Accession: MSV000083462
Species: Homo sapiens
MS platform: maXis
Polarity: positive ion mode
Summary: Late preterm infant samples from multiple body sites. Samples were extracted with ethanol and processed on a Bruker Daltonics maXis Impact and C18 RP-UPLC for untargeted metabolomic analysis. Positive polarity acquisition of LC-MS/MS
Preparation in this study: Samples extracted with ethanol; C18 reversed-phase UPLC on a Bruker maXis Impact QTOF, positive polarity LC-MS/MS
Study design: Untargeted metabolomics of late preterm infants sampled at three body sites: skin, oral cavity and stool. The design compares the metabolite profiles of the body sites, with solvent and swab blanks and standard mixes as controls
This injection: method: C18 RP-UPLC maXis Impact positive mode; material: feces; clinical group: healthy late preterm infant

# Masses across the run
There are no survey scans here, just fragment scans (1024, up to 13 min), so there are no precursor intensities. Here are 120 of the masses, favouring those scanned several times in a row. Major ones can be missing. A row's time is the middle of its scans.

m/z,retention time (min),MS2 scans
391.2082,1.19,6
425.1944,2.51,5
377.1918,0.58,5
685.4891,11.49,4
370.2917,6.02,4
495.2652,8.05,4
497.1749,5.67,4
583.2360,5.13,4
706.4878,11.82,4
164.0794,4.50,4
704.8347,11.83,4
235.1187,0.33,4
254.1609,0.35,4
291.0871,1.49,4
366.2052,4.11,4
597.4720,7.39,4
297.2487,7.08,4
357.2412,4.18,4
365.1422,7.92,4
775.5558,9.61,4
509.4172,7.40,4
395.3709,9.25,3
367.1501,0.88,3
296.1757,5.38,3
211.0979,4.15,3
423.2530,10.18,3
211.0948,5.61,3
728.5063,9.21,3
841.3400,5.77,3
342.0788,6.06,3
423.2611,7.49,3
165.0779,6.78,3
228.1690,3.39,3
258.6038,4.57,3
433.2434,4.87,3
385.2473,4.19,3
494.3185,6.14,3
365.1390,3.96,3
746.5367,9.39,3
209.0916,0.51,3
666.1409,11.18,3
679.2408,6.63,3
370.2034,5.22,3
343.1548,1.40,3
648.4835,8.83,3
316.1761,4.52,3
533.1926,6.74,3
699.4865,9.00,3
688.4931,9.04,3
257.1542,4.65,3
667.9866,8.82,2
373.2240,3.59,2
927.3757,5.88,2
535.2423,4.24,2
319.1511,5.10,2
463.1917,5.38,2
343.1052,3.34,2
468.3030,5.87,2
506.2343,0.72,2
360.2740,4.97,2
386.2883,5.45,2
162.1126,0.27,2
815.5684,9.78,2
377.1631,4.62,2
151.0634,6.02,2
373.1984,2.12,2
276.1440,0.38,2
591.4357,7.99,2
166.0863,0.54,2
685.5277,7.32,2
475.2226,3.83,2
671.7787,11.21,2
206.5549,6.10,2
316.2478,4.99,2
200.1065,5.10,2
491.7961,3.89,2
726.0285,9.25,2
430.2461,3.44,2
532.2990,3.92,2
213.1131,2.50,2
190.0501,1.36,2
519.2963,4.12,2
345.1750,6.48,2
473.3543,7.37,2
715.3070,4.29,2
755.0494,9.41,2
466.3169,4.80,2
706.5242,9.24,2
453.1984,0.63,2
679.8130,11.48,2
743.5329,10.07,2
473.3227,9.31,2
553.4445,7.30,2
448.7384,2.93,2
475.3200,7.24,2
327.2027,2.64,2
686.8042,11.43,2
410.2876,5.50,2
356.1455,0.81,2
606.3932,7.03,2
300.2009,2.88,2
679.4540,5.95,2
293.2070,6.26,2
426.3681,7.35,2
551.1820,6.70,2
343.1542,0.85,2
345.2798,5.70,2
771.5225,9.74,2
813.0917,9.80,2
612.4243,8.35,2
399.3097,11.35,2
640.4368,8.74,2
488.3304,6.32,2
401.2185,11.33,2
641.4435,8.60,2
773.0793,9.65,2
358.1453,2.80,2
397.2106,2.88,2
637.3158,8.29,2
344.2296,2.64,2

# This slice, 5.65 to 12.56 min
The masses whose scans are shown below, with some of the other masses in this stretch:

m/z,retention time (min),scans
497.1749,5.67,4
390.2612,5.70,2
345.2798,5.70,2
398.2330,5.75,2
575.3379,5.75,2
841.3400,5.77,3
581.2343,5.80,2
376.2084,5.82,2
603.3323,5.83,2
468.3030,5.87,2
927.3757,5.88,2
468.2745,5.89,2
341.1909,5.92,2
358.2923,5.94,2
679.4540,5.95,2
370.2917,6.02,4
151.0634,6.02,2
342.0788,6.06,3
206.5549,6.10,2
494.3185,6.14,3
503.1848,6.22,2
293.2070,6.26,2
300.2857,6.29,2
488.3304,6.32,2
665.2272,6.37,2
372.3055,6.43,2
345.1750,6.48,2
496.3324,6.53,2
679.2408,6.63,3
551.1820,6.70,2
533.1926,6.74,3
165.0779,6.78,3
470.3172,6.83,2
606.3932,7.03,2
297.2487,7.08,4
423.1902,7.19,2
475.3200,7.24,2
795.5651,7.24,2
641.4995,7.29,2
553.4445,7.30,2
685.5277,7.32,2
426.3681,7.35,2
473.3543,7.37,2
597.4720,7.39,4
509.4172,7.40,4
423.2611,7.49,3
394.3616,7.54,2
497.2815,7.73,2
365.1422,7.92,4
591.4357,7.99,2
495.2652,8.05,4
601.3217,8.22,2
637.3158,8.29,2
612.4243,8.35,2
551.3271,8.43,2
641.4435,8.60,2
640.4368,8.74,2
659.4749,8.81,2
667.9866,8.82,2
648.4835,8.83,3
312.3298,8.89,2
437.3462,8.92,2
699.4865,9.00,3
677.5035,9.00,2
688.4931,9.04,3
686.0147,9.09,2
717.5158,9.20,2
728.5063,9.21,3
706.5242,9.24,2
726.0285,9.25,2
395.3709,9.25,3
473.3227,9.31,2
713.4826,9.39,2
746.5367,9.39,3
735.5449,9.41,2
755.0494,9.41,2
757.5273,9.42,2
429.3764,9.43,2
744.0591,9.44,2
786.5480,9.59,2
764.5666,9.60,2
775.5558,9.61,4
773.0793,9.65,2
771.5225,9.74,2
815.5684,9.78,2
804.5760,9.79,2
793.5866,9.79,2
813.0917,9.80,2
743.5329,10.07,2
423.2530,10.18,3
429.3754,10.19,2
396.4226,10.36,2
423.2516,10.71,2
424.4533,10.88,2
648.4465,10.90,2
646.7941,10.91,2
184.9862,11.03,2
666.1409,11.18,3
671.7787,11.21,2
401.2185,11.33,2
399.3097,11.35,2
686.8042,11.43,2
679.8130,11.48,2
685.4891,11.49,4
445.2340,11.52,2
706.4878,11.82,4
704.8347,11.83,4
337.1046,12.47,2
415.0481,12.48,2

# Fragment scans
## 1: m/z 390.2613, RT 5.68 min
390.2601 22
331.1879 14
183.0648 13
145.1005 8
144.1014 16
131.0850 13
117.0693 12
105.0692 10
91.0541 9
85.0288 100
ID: Tentative composition C23H36NO4+. Estimated probability 0.79.
Peak formulas, by exact mass: 85.0288 C4H5O2+; 91.0541 C7H7+; 105.0692 C8H9+; 117.0693 C9H9+; 131.0850 C10H11+; 144.1014 C7H14NO2+; 145.1005 C11H13+; 183.0648 C9H11O4+; 331.1879 C20H27O4+ (C3H9N lost)

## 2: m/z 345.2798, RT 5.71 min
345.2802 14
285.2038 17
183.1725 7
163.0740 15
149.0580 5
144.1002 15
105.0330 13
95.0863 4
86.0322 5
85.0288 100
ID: Tentative composition C19H38NO4+. The selected precursor is its M+1 isotope peak. Estimated probability 0.50.

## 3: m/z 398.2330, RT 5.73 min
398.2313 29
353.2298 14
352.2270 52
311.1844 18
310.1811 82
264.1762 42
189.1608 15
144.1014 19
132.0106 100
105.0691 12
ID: Mass differences fit CH2O2 to 352.2270. No confident formula. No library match.

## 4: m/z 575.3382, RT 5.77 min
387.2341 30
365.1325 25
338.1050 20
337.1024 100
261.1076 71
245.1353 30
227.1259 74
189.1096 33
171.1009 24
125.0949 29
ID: Tentative composition C29H51O11+. A better scan would help confirm this. Some main peaks are unassigned, so the spectrum may be mixed.

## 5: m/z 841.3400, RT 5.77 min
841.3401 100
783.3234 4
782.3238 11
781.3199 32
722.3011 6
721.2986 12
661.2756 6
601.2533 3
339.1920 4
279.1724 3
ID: Mass differences fit C2H4O2 to 781.3199, C6H12O6 to 661.2756. No confident formula. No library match.

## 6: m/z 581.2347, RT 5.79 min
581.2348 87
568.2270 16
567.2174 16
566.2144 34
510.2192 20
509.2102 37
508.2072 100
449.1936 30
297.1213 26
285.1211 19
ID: Tentative composition C33H33N4O6+. Estimated probability 0.86. Likely class: Tetrapyrroles and derivatives. A better scan would help confirm this.
Peak formulas, by exact mass: 285.1211 C11H17N4O5+; 581.2348 precursor

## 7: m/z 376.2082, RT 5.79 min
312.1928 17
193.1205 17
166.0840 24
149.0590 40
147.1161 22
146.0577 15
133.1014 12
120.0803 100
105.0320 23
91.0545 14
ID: Mass differences fit CH2O2 + H2O to 312.1928. No confident formula. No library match.

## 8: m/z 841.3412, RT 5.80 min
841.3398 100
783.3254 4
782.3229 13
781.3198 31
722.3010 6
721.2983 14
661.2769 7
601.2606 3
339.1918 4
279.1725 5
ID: Mass differences fit C2H4O2 to 781.3198, C6H12O6 to 661.2769. No confident formula. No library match.

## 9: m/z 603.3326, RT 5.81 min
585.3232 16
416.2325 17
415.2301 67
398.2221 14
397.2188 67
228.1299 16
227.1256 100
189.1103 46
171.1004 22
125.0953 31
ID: Tentative composition C30H51O12+. This ion alone may not settle the call.

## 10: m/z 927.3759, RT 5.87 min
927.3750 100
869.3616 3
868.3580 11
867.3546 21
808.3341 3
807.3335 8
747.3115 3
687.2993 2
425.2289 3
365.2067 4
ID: Mass differences fit C2H4O2 to 867.3546, C6H12O6 to 747.3115. No confident formula. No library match.

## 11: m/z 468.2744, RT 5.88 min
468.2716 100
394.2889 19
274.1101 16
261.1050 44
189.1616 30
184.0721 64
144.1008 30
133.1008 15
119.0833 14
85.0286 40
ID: Probably PC 13:0, C21H42NO8P, as [M+H]+. A better scan would help confirm this. Estimated probability 0.72.
Peak formulas, by exact mass: 85.0286 C4H5O2+; 133.1008 C10H13+; 144.1008 C7H14NO2+; 184.0721 C5H15NO4P+; 468.2716 precursor

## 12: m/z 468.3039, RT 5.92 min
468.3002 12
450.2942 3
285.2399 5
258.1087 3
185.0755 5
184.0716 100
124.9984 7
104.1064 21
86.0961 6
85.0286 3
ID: Small ions: 104.1064 C5H14NO+, 86.0961 C5H12N+. No confident formula. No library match.

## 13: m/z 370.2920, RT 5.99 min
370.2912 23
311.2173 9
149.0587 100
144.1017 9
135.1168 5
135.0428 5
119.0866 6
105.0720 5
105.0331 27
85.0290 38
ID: A weak lead: CAR 14:1, C21H40NO4, [M]+. A better scan would help confirm this. Estimated probability 0.56.
Peak formulas, by exact mass: 85.0290 C4H5O2+; 105.0331 C7H5O+; 105.0720 C8H9+; 119.0866 C9H11+; 135.0428 C8H7O2+; 135.1168 C10H15+; 144.1017 C7H14NO2+; 149.0587 C9H9O2+

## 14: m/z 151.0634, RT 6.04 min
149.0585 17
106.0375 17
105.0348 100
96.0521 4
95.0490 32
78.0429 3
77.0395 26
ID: The ion is C6H7N4O+. A better scan would help confirm this. Some main peaks are unassigned, so the spectrum may be mixed.

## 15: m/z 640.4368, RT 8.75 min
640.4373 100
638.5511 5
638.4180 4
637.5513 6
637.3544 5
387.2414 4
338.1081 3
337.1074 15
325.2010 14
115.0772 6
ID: Candidate ion formulas, none certain: C35H63NO7P+, score 0.15. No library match.

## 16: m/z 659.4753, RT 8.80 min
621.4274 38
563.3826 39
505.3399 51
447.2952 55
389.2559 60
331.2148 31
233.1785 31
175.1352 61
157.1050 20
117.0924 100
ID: No confident formula. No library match.

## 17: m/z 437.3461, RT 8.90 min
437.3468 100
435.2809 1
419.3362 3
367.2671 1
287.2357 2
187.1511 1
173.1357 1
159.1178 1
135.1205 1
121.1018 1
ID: The ion is C30H45O2+. A better scan would help confirm this. Estimated probability 0.97.
Candidates for C30H44O2 [M+H]+, with the chance of each: CC1CCC2(C)CCC3(C)C(=CC(=O)C4C5(C)C=CC(=O)C(C)(C)C5CCC43C)C2C1C (in silico), p=0.09; CC1(C)CCC2(C)CCC3(C)C(=CC(=O)C4C5(C)C=CC(=O)C(C)(C)C5CCC43C)C2C1 (in silico), p=0.08; none of these, p=0.83
Peak formulas, by exact mass: 121.1018 C9H13+; 159.1178 C12H15+; 187.1511 C14H19+; 287.2357 C20H31O+; 367.2671 C25H35O2+ (C5H10 lost); 419.3362 C30H43O+ (H2O lost); 437.3468 precursor

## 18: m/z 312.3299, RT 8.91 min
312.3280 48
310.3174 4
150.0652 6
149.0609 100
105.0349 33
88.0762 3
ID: The ion is C20H42NO+. A better scan would help confirm this. Some main peaks are unassigned, so the spectrum may be mixed.

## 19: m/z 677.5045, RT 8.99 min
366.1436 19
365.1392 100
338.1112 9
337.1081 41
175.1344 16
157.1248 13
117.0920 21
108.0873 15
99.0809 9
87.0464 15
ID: Tentative composition C37H70N2NaO7+. A better scan would help confirm this.

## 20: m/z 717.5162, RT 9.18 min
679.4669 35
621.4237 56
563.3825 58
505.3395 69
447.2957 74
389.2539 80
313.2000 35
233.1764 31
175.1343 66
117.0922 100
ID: No confident formula. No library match.

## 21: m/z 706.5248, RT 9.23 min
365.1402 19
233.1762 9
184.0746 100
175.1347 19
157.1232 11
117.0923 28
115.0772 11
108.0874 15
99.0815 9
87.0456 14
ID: Small ions: 87.0456 C4H7O2+. No confident formula. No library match.

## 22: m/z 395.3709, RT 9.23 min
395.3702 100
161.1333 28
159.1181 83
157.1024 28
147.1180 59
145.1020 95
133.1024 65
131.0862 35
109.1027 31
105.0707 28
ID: C29H47+; most likely C29H50O2 as [M+H-2H2O]+. No structure assigned. Estimated probability 0.90.
Peak formulas, by exact mass: 105.0707 C8H9+; 109.1027 C8H13+; 131.0862 C10H11+; 133.1024 C10H13+; 145.1020 C11H13+; 147.1180 C11H15+; 157.1024 C12H13+; 159.1181 C12H15+; 161.1333 C12H17+; 395.3702 precursor

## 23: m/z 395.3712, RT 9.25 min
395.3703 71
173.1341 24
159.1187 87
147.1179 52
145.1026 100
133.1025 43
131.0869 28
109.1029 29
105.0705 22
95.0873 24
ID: C29H47+; most likely C29H50O2 as [M+H-2H2O]+. No structure assigned. Estimated probability 0.90. Likely class: Steroids and steroid derivatives.
Peak formulas, by exact mass: 95.0873 C7H11+; 105.0705 C8H9+; 109.1029 C8H13+; 131.0869 C10H11+; 133.1025 C10H13+; 145.1026 C11H13+; 147.1179 C11H15+; 159.1187 C12H15+; 173.1341 C13H17+; 395.3703 precursor

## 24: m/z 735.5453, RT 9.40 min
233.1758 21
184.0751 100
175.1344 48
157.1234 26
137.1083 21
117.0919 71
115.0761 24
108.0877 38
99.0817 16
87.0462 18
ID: Tentative composition C42H76N2O6P+. A better scan would help confirm this. Estimated probability 0.80.
Peak formulas, by exact mass: 87.0462 C4H7O2+; 99.0817 C6H11O+; 115.0761 C6H11O2+; 117.0919 C6H13O2+; 157.1234 C9H17O2+; 175.1344 C9H19O3+

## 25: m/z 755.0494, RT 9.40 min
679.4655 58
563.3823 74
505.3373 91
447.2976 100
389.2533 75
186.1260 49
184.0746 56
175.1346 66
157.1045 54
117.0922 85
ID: No confident formula. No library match.

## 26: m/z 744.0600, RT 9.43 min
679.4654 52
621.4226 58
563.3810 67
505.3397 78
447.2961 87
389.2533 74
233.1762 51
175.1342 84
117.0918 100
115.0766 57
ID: No confident formula. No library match.

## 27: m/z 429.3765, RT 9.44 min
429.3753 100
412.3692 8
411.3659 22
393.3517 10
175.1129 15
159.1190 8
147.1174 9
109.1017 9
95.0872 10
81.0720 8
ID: Tentatively CCC(CCC(C)C1CCC2C3C(=O)C=C4CC(O)CCC4(C)C3CCC12C)C(C)C or a related isomer (C29H48O2, [M+H]+). Estimated probability 0.50.
Candidates for C29H48O2 [M+H]+, with the chance of each: CCC(CCC(C)C1CCC2C3C(=O)C=C4CC(O)CCC4(C)C3CCC12C)C(C)C, p=0.24; 6alpha-hydroxystigmast-4-en-3-one, CCC(CCC(C)C1CCC2C3CC(O)C4=CC(=O)CCC4(C)C3CCC12C)C(C)C, p=0.10; CCC(CCC(C)C1CCC2C3C(C=O)=C4CC(O)CCC4(C)C3CCC12C)C(C)C, p=0.05; none of these, p=0.61
Peak formulas, by exact mass: 81.0720 C6H9+; 95.0872 C7H11+; 109.1017 C8H13+; 147.1174 C11H15+; 159.1190 C12H15+; 175.1129 C12H15O+; 393.3517 C29H45+ (2 H2O lost); 411.3659 C29H47O+ (H2O lost); 429.3753 precursor

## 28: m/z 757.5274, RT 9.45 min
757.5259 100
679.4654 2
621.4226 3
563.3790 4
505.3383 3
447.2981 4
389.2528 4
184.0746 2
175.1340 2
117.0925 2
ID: Tentative composition C42H75N2NaO6P+. This ion alone may not settle the call. Estimated probability 0.88.
Peak formulas, by exact mass: 117.0925 C6H13O2+; 175.1340 C9H19O3+; 757.5259 precursor

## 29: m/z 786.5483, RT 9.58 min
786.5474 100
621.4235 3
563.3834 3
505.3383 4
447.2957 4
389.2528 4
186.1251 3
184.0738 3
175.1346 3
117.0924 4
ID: Tentative composition C44H78NNaO7P+. This ion alone may not settle the call. Estimated probability 0.71.
Peak formulas, by exact mass: 117.0924 C6H13O2+; 175.1346 C9H19O3+; 186.1251 C11H17NNa+; 786.5474 precursor

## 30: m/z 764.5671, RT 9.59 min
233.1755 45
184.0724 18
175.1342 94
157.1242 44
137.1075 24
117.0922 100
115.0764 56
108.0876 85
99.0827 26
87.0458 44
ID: A weak lead: PC O-36:6, C44H78NO7P, [M+H]+. A better scan would help confirm this. Estimated probability 0.61.
Peak formulas, by exact mass: 87.0458 C4H7O2+; 99.0827 C6H11O+; 115.0764 C6H11O2+; 117.0922 C6H13O2+; 157.1242 C9H17O2+; 175.1342 C9H19O3+; 184.0724 C5H15NO4P+; 233.1755 C12H25O4+

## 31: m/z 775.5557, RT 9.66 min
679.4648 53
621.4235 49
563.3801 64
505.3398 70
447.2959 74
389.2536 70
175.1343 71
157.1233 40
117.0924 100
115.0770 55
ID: No confident formula. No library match.

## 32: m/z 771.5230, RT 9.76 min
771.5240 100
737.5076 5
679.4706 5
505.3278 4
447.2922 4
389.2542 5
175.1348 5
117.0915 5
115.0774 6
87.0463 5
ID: Small ions: 115.0774 C6H11O2+, 87.0463 C4H7O2+. No confident formula. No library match.

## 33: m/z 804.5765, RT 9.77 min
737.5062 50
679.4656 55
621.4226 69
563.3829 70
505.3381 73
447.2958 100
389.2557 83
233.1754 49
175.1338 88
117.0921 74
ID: No confident formula. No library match.

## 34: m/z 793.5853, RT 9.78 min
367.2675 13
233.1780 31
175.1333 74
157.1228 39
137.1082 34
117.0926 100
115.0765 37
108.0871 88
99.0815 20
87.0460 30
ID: Small ions: 87.0460 C4H7O2+. No confident formula. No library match.

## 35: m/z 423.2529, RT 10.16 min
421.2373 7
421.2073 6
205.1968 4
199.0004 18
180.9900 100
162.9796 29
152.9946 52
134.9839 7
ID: C20H40O7P+; most likely C20H39O7P as [M+H]+. No structure assigned. A better scan would help confirm this. Estimated probability 0.84.
Candidates for C20H39O7P [M+H]+, with the chance of each: dibutyl 2-dibutoxyphosphorylbutanedioate, CCCCOC(=O)CC(C(=O)OCCCC)P(=O)(OCCCC)OCCCC, p=0.30; (1,4-dioctoxy-1,4-dioxobutan-2-yl)phosphonic acid, CCCCCCCCOC(=O)CC(C(=O)OCCCCCCCC)P(=O)(O)O, p=0.11; none of these, p=0.59
Peak formulas, by exact mass: 134.9839 C3H4O4P+; 152.9946 C3H6O5P+; 162.9796 C4H4O5P+; 180.9900 C4H6O6P+; 199.0004 C4H8O7P+; 205.1968 C15H25+

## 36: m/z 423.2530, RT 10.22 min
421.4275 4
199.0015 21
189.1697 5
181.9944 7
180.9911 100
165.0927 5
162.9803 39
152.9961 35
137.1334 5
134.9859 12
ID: C20H40O7P+; most likely C20H39O7P as [M+H]+. No structure assigned. A better scan would help confirm this. Estimated probability 0.85.
Candidates for C20H39O7P [M+H]+, with the chance of each: dibutyl 2-dibutoxyphosphorylbutanedioate, CCCCOC(=O)CC(C(=O)OCCCC)P(=O)(OCCCC)OCCCC, p=0.30; (1,4-dioctoxy-1,4-dioxobutan-2-yl)phosphonic acid, CCCCCCCCOC(=O)CC(C(=O)OCCCCCCCC)P(=O)(O)O, p=0.11; none of these, p=0.59
Peak formulas, by exact mass: 134.9859 C3H4O4P+; 137.1334 C10H17+; 152.9961 C3H6O5P+; 162.9803 C4H4O5P+; 165.0927 C10H13O2+; 180.9911 C4H6O6P+

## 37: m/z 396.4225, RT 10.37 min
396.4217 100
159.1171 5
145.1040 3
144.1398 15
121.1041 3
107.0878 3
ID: C26H54NO+; most likely C26H53NO as [M+H]+. No structure assigned. A better scan would help confirm this. Estimated probability 0.87.
Candidates for C26H53NO [M+H]+, with the chance of each: N-octyloctadecanamide, CCCCCCCCCCCCCCCCCC(=O)NCCCCCCCC, p=0.26; N-hexadecyldecanamide, CCCCCCCCCCCCCCCCNC(=O)CCCCCCCCC, p=0.13; 16-methyl-N-octylheptadecanamide, CCCCCCCCNC(=O)CCCCCCCCCCCCCCC(C)C, p=0.09; N,N-dimethyltetracosanamide, CCCCCCCCCCCCCCCCCCCCCCCC(=O)N(C)C, p=0.05; none of these, p=0.47
Peak formulas, by exact mass: 107.0878 C8H11+; 144.1398 C8H18NO+; 396.4217 precursor

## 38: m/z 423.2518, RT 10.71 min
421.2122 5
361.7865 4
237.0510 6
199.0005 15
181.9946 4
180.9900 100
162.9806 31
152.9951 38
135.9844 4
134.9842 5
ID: Tentatively dibutyl 2-dibutoxyphosphorylbutanedioate, CCCCOC(=O)CC(C(=O)OCCCC)P(=O)(OCCCC)OCCCC (C20H39O7P, [M+H]+). A better scan would help confirm this. Estimated probability 0.58.
Candidates for C20H39O7P [M+H]+, with the chance of each: dibutyl 2-dibutoxyphosphorylbutanedioate, CCCCOC(=O)CC(C(=O)OCCCC)P(=O)(OCCCC)OCCCC, p=0.58; none of these, p=0.42
Peak formulas, by exact mass: 134.9842 C3H4O4P+; 152.9951 C3H6O5P+; 162.9806 C4H4O5P+; 180.9900 C4H6O6P+; 199.0005 C4H8O7P+; 237.0510 C8H14O6P+

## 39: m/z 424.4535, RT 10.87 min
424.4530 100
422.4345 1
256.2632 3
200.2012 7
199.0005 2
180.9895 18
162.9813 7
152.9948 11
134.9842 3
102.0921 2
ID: The ion is C28H58NO+. A better scan would help confirm this.

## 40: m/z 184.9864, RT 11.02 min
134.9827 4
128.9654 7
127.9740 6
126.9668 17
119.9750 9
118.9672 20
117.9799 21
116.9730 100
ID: Reads as inorganic or metal-containing ion. Estimated probability 0.80.

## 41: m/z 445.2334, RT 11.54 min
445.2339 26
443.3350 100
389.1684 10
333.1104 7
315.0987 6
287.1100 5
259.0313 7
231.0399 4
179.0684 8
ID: Tentative composition C20H39NaO7P+. Some main peaks are unassigned, so the spectrum may be mixed.

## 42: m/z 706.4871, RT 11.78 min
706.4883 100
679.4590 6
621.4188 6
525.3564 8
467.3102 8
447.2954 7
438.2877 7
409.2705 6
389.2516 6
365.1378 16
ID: Candidate ion formulas, none certain: C40H69NO7P+, score 0.24. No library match.

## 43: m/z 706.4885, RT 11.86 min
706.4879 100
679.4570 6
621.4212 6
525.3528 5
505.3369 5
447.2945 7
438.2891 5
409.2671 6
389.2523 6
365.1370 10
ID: Candidate ion formulas, none certain: C47H64NO4+, score 0.08. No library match.

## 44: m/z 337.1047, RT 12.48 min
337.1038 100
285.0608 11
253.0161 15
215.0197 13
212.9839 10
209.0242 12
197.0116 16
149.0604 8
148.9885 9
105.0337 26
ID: Tentative composition C18H18NaO5+. A better scan would help confirm this.

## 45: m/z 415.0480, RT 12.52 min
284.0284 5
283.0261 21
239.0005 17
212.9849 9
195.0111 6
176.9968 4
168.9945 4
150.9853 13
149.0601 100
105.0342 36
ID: Candidate ion formulas, none certain: C15H15N2O10S+, score 0.18. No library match.

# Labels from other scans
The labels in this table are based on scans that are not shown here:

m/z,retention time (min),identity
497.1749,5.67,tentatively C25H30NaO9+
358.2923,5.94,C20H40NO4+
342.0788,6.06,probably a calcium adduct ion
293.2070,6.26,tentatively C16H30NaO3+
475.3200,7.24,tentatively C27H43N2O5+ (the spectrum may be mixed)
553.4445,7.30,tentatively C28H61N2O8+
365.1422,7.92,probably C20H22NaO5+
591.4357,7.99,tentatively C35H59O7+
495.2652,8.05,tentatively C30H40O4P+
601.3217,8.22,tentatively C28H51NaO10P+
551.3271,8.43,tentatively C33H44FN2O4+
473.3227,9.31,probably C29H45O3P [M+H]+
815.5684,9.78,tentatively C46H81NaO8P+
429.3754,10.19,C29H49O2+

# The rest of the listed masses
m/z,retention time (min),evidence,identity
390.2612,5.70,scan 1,tentatively C23H36NO4+
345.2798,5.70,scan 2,perhaps an isotope peak of C19H38NO4+
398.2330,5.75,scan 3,unassigned
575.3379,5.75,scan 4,tentatively C29H51O11+ (the spectrum may be mixed)
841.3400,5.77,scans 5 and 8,unassigned
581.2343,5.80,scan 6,tentatively C33H33N4O6+
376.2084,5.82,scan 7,unassigned
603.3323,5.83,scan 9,tentatively C30H51O12+
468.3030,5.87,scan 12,unassigned
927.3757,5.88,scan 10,unassigned
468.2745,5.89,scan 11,"likely PC 13:0, C21H42NO8P [M+H]+"
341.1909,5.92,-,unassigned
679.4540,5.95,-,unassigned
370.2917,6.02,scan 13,"tentatively CAR 14:1, C21H40NO4 [M]+"
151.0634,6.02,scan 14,probably C6H7N4O+ (the spectrum may be mixed)
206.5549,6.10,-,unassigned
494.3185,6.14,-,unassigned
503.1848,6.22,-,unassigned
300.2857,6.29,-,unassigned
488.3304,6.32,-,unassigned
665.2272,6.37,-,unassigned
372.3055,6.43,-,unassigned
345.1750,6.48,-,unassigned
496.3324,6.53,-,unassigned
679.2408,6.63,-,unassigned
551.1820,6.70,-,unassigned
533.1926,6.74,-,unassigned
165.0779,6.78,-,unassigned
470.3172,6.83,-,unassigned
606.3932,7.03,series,"probably a PEG-type polymer or detergent, in a series with steps of C2H4O"
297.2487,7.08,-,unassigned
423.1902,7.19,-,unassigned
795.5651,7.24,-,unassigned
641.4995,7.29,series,"probably a PEG-type polymer or detergent, in a series with steps of C2H4O"
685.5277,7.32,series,"probably a PEG-type polymer or detergent, in a series with steps of C2H4O"
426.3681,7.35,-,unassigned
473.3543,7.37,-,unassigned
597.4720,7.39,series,"probably a PEG-type polymer or detergent, in a series with steps of C2H4O"
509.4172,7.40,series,"probably a PEG-type polymer or detergent, in a series with steps of C2H4O"
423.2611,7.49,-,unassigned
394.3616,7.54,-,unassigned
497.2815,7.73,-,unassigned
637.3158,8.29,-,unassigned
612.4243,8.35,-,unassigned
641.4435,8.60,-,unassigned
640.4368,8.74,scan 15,unassigned
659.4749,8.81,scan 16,unassigned
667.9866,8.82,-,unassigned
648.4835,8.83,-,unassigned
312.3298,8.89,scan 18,probably C20H42NO+ (the spectrum may be mixed)
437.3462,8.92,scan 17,probably C30H45O2+
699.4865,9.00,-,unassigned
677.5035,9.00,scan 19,tentatively C37H70N2NaO7+
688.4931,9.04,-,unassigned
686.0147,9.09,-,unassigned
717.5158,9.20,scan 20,unassigned
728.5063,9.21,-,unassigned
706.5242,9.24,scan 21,unassigned
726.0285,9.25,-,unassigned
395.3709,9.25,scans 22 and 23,probably C29H50O2 [M+H-2H2O]+
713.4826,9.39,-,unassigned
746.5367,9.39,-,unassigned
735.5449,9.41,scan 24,tentatively C42H76N2O6P+
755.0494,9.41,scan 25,unassigned
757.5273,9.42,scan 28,tentatively C42H75N2NaO6P+
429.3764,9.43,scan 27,"tentatively CCC(CCC(C)C1CCC2C3C(=O)C=C4CC(O)CCC4(C)C3CCC12C)C(C)C or an isomer, C29H48O2 [M+H]+"
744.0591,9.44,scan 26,unassigned
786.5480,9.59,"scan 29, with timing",probably [M+Na]+ of the molecule that gives 764.5666 (tentatively PC O-36:6)
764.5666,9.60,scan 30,"tentatively PC O-36:6, C44H78NO7P [M+H]+"
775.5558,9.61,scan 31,unassigned
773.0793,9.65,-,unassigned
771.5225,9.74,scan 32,unassigned
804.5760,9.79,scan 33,unassigned
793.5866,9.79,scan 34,unassigned
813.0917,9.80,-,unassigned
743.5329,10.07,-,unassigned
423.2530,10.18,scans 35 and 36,probably C20H39O7P [M+H]+
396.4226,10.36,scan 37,probably C26H53NO [M+H]+
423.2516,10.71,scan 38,"tentatively dibutyl 2-dibutoxyphosphorylbutanedioate, C20H39O7P [M+H]+, usually a lab contaminant"
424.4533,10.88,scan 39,probably C28H58NO+
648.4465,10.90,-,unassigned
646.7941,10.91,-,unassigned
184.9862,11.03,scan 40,probably an inorganic or metal-containing ion
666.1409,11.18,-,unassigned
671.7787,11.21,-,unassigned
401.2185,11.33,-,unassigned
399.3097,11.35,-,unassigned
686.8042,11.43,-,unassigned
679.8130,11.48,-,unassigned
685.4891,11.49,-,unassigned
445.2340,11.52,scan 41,tentatively C20H39NaO7P+ (the spectrum may be mixed)
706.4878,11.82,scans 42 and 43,unassigned
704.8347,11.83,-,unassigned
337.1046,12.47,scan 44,tentatively C18H18NaO5+
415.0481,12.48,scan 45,unassigned

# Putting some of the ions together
- At 9.60 min, 2 masses probably come from one molecule, tentatively PC O-36:6 (C44H78NO7P): 764.5666 [M+H]+ and 786.5480 [M+Na]+.